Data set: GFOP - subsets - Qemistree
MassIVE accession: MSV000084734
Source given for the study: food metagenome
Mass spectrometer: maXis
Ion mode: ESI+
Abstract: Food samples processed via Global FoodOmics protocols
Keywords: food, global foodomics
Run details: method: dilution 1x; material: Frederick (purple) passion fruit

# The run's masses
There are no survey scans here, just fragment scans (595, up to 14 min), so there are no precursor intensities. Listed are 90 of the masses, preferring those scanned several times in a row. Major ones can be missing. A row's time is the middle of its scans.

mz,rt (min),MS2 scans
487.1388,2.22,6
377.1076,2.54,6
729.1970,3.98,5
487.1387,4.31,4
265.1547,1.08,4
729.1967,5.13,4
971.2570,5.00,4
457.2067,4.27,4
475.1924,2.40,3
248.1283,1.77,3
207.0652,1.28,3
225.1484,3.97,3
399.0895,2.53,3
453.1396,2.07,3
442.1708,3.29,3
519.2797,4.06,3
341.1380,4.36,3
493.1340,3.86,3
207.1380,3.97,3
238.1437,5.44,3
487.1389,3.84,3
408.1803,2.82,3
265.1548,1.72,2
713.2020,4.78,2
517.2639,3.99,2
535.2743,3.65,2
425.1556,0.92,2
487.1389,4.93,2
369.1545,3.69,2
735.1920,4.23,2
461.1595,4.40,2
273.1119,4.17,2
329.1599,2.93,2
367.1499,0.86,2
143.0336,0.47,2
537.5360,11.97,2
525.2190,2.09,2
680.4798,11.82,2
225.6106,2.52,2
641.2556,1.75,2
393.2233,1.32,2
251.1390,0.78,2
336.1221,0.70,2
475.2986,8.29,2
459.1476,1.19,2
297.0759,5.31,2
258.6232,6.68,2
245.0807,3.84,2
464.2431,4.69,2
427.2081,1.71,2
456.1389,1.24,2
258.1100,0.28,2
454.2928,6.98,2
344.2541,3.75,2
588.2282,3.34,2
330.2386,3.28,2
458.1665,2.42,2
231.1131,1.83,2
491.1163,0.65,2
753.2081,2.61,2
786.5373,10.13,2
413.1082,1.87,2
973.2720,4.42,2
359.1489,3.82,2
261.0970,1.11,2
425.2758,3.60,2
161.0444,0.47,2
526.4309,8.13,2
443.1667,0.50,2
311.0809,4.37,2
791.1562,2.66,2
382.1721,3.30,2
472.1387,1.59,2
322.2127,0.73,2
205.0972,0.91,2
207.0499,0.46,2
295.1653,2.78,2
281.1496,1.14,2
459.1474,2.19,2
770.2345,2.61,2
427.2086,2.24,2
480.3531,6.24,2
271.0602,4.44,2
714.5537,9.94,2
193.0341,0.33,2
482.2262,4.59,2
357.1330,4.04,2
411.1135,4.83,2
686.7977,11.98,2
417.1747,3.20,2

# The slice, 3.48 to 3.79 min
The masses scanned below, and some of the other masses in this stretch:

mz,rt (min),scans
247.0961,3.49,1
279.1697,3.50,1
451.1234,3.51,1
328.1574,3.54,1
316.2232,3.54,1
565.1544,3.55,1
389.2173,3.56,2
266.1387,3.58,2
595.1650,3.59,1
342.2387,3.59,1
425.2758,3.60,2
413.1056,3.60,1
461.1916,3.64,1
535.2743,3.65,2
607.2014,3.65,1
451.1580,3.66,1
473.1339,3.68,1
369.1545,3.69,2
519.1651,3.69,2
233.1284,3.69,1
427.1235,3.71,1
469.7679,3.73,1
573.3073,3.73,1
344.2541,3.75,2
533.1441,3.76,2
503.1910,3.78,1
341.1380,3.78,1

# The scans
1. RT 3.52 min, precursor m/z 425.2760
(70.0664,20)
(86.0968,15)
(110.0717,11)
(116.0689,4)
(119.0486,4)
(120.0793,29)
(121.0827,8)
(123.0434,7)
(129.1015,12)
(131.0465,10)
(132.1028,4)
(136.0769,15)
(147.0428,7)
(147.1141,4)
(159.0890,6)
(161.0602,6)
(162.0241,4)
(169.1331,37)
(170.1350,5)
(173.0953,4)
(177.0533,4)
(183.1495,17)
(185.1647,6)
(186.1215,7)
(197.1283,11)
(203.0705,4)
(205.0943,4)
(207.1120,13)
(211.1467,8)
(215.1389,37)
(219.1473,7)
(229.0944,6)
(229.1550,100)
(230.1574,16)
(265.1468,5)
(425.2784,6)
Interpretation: Likely formula C21H36N4O5 ([M+H]+, ion C21H37N4O5+). A better scan would help confirm this.
Structure candidates for C21H36N4O5 [M+H]+, most likely first: 0.12 CC(C)CC(N)C(=O)N1CCCC1C(=O)NC(C(=O)N1CCCC1C(=O)O)C(C)C (in silico); 0.04 CCC(C)C(N)C(=O)N1CCCC1C(=O)NC(C(=O)N1CCCC1C(=O)O)C(C)C (in silico); 0.84 none of these
Assigned peaks: 86.0968 = C5H12N+; 110.0717 = C5H8N3+; 119.0486 = C8H7O+; 123.0434 = C7H7O2+; 129.1015 = C6H13N2O+; 161.0602 = C10H9O2+; 169.1331 = C9H17N2O+; 183.1495 = C10H19N2O+; 185.1647 = C10H21N2O+; 197.1283 = C10H17N2O2+; 203.0705 = C12H11O3+; 207.1120 = C11H15N2O2+; 215.1389 = C10H19N2O3+; 229.1550 = C11H21N2O3+; 425.2784 = C21H37N4O5+ (precursor)

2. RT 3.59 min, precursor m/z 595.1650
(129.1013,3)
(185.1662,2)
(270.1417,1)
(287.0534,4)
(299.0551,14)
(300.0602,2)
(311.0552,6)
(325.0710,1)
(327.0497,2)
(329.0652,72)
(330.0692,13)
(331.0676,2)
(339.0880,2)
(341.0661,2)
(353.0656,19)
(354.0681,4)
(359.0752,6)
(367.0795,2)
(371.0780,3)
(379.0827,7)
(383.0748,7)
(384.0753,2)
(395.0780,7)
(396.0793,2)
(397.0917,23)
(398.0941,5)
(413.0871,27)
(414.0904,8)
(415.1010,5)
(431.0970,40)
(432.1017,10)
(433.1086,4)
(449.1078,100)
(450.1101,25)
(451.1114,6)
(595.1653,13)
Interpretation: The ion is C27H31O15+.
Assigned peaks: 299.0551 = C16H11O6+; 311.0552 = C17H11O6+; 329.0652 = C17H13O7+; 353.0656 = C19H13O7+; 359.0752 = C18H15O8+; 383.0748 = C20H15O8+; 397.0917 = C21H17O8+; 413.0871 = C21H17O9+; 415.1010 = C21H19O9+; 431.0970 = C21H19O10+; 449.1078 = C21H21O11+; 595.1653 = C27H31O15+ (precursor)

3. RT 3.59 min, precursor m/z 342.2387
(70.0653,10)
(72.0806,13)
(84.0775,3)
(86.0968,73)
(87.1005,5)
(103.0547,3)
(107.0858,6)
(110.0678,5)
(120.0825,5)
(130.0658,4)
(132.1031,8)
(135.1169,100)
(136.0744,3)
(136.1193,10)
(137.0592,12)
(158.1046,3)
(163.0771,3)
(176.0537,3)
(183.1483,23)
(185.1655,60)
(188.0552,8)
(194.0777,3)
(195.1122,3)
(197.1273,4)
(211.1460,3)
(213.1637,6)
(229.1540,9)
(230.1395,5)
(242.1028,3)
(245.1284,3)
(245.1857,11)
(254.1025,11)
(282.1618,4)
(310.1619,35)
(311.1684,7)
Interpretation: Ion formula probably C17H32N3O4+.
Assigned peaks: 70.0653 = C4H8N+; 72.0806 = C4H10N+; 86.0968 = C5H12N+; 107.0858 = C8H11+; 135.1169 = C10H15+; 137.0592 = C8H9O2+; 183.1483 = C10H19N2O+; 185.1655 = C10H21N2O+; 197.1273 = C10H17N2O2+; 213.1637 = C16H21+; 229.1540 = C11H21N2O3+; 245.1857 = C12H25N2O3+ (C5H7NO lost)

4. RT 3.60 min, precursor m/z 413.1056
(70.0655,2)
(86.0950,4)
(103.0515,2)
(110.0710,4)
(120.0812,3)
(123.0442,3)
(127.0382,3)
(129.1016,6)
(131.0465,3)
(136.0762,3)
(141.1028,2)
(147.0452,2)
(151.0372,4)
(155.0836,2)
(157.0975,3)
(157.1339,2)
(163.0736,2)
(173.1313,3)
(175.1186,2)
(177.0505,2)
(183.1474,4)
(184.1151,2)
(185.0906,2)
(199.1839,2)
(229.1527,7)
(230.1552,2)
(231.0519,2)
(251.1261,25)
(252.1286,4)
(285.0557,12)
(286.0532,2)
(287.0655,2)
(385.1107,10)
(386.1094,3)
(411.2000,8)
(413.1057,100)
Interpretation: Neutral losses: CO to 385.1107. Low-mass fragments fit 129.1016 C6H13N2O+, 123.0442 C7H7O2+, 110.0710 C5H8N3+. Formula: undetermined. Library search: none.

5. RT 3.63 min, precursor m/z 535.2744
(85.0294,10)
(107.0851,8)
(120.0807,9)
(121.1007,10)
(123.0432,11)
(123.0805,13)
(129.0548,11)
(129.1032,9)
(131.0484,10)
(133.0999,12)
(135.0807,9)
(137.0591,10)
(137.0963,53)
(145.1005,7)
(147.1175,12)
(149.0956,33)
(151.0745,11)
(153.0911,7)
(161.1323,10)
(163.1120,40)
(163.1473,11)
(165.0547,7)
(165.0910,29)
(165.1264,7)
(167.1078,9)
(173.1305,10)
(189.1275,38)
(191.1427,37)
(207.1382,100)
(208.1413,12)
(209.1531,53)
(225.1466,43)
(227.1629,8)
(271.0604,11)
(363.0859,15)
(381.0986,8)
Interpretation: Ion formula probably C25H43O12+.
Structure candidates for C25H42O12 [M+H]+, most likely first: 0.06 7,8-Dihydrovomifoliol 9-[rhamnosyl-(1->6)-glucoside], CC1=CC(=O)CC(C)(C)C1(O)CCC(C)OC1OC(COC2OC(C)C(O)C(O)C2O)C(O)C(O)C1O; 0.06 CC1=CC(=O)C(O)C(C)(C)C1CCC(C)OC1OC(COC2OC(C)C(O)C(O)C2O)C(O)C(O)C1O; 0.88 none of these
Assigned peaks: 107.0851 = C8H11+; 121.1007 = C9H13+; 123.0432 = C7H7O2+; 123.0805 = C8H11O+; 129.0548 = C6H9O3+; 131.0484 = C9H7O+; 135.0807 = C9H11O+; 137.0591 = C8H9O2+; 137.0963 = C9H13O+; 145.1005 = C11H13+; 147.1175 = C11H15+; 149.0956 = C10H13O+; 151.0745 = C9H11O2+; 153.0911 = C9H13O2+; 161.1323 = C12H17+; 163.1120 = C11H15O+; 163.1473 = C12H19+; 165.0547 = C9H9O3+; 165.0910 = C10H13O2+; 165.1264 = C11H17O+; 189.1275 = C13H17O+; 191.1427 = C13H19O+; 207.1382 = C13H19O2+; 209.1531 = C13H21O2+; 227.1629 = C13H23O3+; 271.0604 = C15H11O5+

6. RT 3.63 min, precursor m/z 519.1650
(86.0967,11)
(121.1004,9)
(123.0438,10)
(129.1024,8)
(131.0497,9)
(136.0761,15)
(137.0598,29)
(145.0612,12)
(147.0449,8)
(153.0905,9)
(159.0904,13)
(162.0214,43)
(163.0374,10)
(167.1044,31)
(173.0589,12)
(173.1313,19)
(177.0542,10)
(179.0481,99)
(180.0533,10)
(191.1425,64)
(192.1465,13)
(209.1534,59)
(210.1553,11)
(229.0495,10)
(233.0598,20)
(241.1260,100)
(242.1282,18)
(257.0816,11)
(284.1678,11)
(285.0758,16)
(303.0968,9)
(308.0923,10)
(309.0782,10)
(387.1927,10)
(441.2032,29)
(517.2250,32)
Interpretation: Low-mass fragments fit 137.0598 C8H9O2+, 129.1024 C6H13N2O+, 123.0438 C7H7O2+, 86.0967 C5H12N+. Formula: undetermined. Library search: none.

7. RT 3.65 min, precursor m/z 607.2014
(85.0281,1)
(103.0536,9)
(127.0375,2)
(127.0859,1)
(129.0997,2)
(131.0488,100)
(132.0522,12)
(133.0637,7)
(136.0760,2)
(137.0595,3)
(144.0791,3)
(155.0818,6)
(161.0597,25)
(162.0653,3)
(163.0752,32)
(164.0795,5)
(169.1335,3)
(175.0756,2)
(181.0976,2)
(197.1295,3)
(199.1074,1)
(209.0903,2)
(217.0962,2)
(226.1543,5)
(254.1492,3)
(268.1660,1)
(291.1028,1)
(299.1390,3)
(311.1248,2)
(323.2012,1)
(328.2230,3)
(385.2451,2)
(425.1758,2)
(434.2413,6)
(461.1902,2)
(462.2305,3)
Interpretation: The ion is C29H35O14+.
Assigned peaks: 103.0536 = C8H7+; 131.0488 = C9H7O+; 133.0637 = C9H9O+; 161.0597 = C10H9O2+; 163.0752 = C10H11O2+

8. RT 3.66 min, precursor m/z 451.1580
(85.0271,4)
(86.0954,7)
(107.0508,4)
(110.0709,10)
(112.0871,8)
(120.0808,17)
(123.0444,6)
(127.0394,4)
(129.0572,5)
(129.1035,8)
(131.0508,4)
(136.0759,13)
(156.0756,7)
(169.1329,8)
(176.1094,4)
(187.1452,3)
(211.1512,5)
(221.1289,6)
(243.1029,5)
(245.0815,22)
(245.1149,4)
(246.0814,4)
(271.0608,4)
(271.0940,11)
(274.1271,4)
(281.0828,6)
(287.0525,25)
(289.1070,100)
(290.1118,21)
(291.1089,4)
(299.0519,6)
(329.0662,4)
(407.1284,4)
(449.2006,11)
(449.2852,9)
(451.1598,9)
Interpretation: Neutral losses: C6H12O6 to 271.0940. Low-mass fragments fit 169.1329 C9H17N2O+, 136.0759 C8H10NO+, 120.0808 C8H10N+, 112.0871 C5H10N3+, 110.0709 C5H8N3+. Formula: undetermined. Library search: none.

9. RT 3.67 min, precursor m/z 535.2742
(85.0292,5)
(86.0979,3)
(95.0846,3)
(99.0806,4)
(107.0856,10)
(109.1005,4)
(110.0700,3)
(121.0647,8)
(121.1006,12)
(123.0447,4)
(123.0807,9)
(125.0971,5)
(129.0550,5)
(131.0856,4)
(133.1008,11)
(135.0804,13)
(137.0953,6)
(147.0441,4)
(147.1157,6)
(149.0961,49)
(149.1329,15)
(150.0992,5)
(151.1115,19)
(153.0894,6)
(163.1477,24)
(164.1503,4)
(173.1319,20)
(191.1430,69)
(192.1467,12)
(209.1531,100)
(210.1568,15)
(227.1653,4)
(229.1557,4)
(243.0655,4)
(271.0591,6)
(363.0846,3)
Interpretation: Likely formula C25H42O12 ([M+H]+, ion C25H43O12+).
Structure candidates for C25H42O12 [M+H]+, most likely first: 0.06 7,8-Dihydrovomifoliol 9-[rhamnosyl-(1->6)-glucoside], CC1=CC(=O)CC(C)(C)C1(O)CCC(C)OC1OC(COC2OC(C)C(O)C(O)C2O)C(O)C(O)C1O; 0.05 CC1=CC(=O)C(O)C(C)(C)C1CCC(C)OC1OC(COC2OC(C)C(O)C(O)C2O)C(O)C(O)C1O; 0.89 none of these
Assigned peaks: 85.0292 = C4H5O2+; 99.0806 = C6H11O+; 107.0856 = C8H11+; 121.0647 = C8H9O+; 121.1006 = C9H13+; 123.0447 = C7H7O2+; 123.0807 = C8H11O+; 129.0550 = C6H9O3+; 133.1008 = C10H13+; 135.0804 = C9H11O+; 137.0953 = C9H13O+; 147.1157 = C11H15+; 149.0961 = C10H13O+; 149.1329 = C11H17+; 151.1115 = C10H15O+; 163.1477 = C12H19+; 173.1319 = C13H17+; 191.1430 = C13H19O+; 209.1531 = C13H21O2+; 243.0655 = C14H11O4+; 271.0591 = C15H11O5+

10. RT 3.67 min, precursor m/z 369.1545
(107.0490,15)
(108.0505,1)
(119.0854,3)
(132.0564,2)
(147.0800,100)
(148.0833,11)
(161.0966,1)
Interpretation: Ion formula probably C18H25O8+. The call may need more than this one scan.
Assigned peaks: 107.0490 = C7H7O+; 147.0800 = C10H11O+

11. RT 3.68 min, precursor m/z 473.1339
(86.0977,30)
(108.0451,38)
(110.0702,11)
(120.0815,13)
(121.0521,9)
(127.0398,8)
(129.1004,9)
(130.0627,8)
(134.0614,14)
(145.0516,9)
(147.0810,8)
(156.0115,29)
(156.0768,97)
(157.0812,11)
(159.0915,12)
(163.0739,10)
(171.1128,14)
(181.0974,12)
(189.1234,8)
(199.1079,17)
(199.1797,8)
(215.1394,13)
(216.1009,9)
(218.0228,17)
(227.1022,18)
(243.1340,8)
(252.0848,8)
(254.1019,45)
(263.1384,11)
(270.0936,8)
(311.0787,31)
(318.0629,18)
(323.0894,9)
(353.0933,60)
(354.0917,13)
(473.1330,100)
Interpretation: Likely formula C18H24N4O9S ([M+H]+, ion C18H25N4O9S+).
Assigned peaks: 108.0451 = C6H6NO+; 110.0702 = C5H8N3+; 120.0815 = C8H10N+; 127.0398 = C6H7O3+; 145.0516 = C7H5N4+; 147.0810 = C10H11O+; 156.0115 = C6H6NO2S+; 156.0768 = C6H10N3O2+; 159.0915 = C10H11N2+; 163.0739 = C8H9N3O+•; 171.1128 = C8H15N2O2+; 181.0974 = C9H13N2O2+; 189.1234 = C8H17N2O3+; 199.1079 = C9H15N2O3+; 215.1394 = C10H19N2O3+; 216.1009 = C13H14NO2+; 227.1022 = C10H15N2O4+; 243.1340 = C11H19N2O4+; 254.1019 = C12H16NO5+; 263.1384 = C14H19N2O3+; 311.0787 = C11H19O8S+; 318.0629 = C12H16NO7S+; 353.0933 = C16H19NO6S+•; 354.0917 = C14H16N3O8+; 473.1330 = C18H25N4O9S+ (precursor)

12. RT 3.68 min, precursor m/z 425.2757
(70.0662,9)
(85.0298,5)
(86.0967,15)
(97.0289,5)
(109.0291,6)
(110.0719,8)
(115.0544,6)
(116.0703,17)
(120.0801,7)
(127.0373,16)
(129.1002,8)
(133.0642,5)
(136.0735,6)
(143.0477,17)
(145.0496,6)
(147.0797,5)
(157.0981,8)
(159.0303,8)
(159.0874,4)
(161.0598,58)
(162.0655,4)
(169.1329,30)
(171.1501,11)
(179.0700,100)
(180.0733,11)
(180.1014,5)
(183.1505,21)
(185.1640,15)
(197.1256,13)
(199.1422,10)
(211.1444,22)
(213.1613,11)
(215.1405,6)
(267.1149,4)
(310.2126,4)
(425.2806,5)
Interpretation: Likely formula C21H36N4O5 ([M+H]+, ion C21H37N4O5+). A better scan would help confirm this.
Structure candidates for C21H36N4O5 [M+H]+, most likely first: 0.13 CC(C)CC(N)C(=O)N1CCCC1C(=O)NC(C(=O)N1CCCC1C(=O)O)C(C)C (in silico); 0.04 CCC(C)C(N)C(=O)N1CCCC1C(=O)NC(C(=O)N1CCCC1C(=O)O)C(C)C (in silico); 0.83 none of these
Assigned peaks: 86.0967 = C5H12N+; 97.0289 = C5H5O2+; 109.0291 = C6H5O2+; 110.0719 = C5H8N3+; 115.0544 = C9H7+; 116.0703 = C5H10NO2+; 120.0801 = C8H10N+; 127.0373 = C4H5N3O2+•; 133.0642 = C9H9O+; 143.0477 = C8H5N3+•; 145.0496 = C6H9O4+; 147.0797 = C10H11O+; 159.0874 = C5H11N4O2+; 161.0598 = C10H9O2+; 169.1329 = C9H17N2O+; 179.0700 = C10H11O3+; 180.1014 = C10H14NO2+; 185.1640 = C10H21N2O+; 211.1444 = C11H19N2O2+; 310.2126 = C16H28N3O3+

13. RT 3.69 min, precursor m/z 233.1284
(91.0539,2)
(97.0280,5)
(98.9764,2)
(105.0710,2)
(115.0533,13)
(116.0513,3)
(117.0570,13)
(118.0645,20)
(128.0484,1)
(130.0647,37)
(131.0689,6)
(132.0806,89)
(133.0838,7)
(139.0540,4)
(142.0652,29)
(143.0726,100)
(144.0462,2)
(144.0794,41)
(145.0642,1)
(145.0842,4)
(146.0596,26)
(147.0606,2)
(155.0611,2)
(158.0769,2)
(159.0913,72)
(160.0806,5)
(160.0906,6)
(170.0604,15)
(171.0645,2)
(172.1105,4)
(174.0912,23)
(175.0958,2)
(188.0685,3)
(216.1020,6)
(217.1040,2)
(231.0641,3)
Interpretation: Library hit: Tryptophan ethyl ester; C13H16N2O2; [M+H]+; CCOC(=O)C(N)Cc1c[nH]c2ccccc12.
Assigned peaks: 91.0539 = C7H7+; 115.0533 = C9H7+; 117.0570 = C8H7N+•; 118.0645 = C8H8N+ (*c1c[nH]c2ccccc12); 130.0647 = C9H8N+ indolylmethyl (quinolinium); 132.0806 = C9H10N+ (*Cc1c[nH]c2ccccc12); 142.0652 = C10H8N+ (C3H9NO2 lost); 143.0726 = C10H9N+•; 146.0596 = C9H8NO+ (C4H9NO lost); 159.0913 = C10H11N2+ tryptophan immonium; 170.0604 = C11H8NO+; 174.0912 = C11H12NO+ (C2H5NO lost); 216.1020 = C13H14NO2+ (NH3 lost)

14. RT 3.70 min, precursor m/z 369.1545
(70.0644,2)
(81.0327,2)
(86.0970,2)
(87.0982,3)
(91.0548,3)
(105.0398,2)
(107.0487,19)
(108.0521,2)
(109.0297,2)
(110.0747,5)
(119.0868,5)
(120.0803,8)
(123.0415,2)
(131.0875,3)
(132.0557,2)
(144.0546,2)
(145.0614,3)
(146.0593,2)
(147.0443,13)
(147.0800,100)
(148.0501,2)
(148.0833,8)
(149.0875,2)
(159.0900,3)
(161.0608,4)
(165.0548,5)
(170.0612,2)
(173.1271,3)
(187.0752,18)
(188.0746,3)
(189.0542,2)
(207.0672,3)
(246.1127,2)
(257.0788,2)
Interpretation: Low-mass fragments fit 147.0800 C10H11O+, 120.0803 C8H10N+, 107.0487 C7H7O+. Formula: undetermined. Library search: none.

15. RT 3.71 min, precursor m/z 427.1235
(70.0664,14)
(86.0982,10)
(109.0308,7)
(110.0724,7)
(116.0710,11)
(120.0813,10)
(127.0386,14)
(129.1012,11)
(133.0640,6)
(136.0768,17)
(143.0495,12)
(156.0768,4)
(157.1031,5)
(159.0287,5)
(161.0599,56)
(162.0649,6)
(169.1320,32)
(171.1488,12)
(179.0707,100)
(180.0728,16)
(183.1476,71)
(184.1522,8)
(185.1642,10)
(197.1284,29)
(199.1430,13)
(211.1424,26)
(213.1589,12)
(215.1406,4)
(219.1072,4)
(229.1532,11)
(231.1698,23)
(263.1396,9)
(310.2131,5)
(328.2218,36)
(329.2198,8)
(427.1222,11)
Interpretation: Low-mass fragments fit 171.1488 C9H19N2O+, 127.0386 C6H7O3+. Formula: undetermined. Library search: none.

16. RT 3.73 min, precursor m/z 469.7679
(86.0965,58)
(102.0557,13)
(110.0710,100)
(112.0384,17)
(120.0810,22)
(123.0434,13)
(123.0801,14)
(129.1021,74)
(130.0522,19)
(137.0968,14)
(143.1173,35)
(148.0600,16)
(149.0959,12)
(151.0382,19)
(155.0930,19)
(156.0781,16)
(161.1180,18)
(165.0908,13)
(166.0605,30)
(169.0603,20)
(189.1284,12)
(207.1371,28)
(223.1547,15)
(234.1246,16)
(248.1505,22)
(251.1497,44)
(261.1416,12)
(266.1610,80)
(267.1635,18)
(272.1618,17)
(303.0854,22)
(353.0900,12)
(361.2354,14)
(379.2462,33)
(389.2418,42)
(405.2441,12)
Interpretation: Low-mass fragments fit 169.0603 C7H9N2O3+, 166.0605 C7H8N3O2+, 165.0908 C10H13O2+, 155.0930 C6H11N4O+, 149.0959 C10H13O+, 148.0600 C5H10NO4+, 143.1173 C7H15N2O+, 129.1021 C6H13N2O+, 123.0801 C8H11O+, 120.0810 C8H10N+, 110.0710 C5H8N3+, 86.0965 C5H12N+. Formula: undetermined. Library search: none.

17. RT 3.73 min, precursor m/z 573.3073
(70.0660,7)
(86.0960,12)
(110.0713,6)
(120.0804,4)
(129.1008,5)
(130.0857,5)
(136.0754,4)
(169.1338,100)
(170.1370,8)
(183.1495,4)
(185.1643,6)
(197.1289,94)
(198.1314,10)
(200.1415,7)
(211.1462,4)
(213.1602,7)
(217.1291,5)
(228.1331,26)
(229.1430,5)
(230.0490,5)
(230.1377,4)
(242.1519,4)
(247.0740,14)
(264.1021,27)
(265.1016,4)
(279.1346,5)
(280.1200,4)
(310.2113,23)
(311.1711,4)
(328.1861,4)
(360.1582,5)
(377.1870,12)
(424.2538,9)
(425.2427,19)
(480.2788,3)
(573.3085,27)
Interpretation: Low-mass fragments fit 169.1338 C9H17N2O+, 110.0713 C5H8N3+, 86.0960 C5H12N+. Formula: undetermined. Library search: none.

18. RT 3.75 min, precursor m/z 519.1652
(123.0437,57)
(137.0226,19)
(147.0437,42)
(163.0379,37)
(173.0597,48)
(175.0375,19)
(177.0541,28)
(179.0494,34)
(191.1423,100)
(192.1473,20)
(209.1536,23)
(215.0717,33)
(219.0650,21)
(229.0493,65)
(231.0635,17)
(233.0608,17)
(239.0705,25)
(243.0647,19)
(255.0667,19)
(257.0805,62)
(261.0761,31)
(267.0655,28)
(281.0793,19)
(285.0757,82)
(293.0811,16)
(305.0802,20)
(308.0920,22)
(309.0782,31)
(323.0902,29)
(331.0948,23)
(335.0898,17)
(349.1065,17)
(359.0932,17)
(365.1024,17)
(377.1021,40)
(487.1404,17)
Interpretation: Low-mass fragments fit 123.0437 C7H7O2+. Formula: undetermined. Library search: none.

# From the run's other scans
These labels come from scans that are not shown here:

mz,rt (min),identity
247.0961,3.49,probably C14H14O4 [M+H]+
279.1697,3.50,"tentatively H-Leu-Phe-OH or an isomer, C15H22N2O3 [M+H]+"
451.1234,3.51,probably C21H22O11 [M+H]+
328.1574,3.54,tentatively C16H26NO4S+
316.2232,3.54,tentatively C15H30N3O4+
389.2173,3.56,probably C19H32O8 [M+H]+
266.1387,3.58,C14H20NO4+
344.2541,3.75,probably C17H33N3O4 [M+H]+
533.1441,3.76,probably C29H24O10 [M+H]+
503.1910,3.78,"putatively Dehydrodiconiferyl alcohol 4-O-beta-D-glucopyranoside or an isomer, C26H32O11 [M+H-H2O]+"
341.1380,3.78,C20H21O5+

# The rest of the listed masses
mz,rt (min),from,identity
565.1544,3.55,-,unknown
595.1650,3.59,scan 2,C27H31O15+
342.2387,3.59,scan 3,tentatively C17H32N3O4+
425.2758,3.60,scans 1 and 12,probably C21H36N4O5 [M+H]+
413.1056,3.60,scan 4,unknown
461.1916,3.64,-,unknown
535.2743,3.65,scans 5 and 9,probably C25H42O12 [M+H]+
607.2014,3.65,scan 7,C29H35O14+
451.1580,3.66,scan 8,unknown
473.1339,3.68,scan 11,probably C18H24N4O9S [M+H]+
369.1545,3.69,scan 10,tentatively C18H25O8+
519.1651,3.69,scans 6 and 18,unknown
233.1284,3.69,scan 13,"putatively Tryptophan ethyl ester, C13H16N2O2 [M+H]+"
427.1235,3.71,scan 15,unknown
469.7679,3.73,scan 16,unknown
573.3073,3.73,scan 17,unknown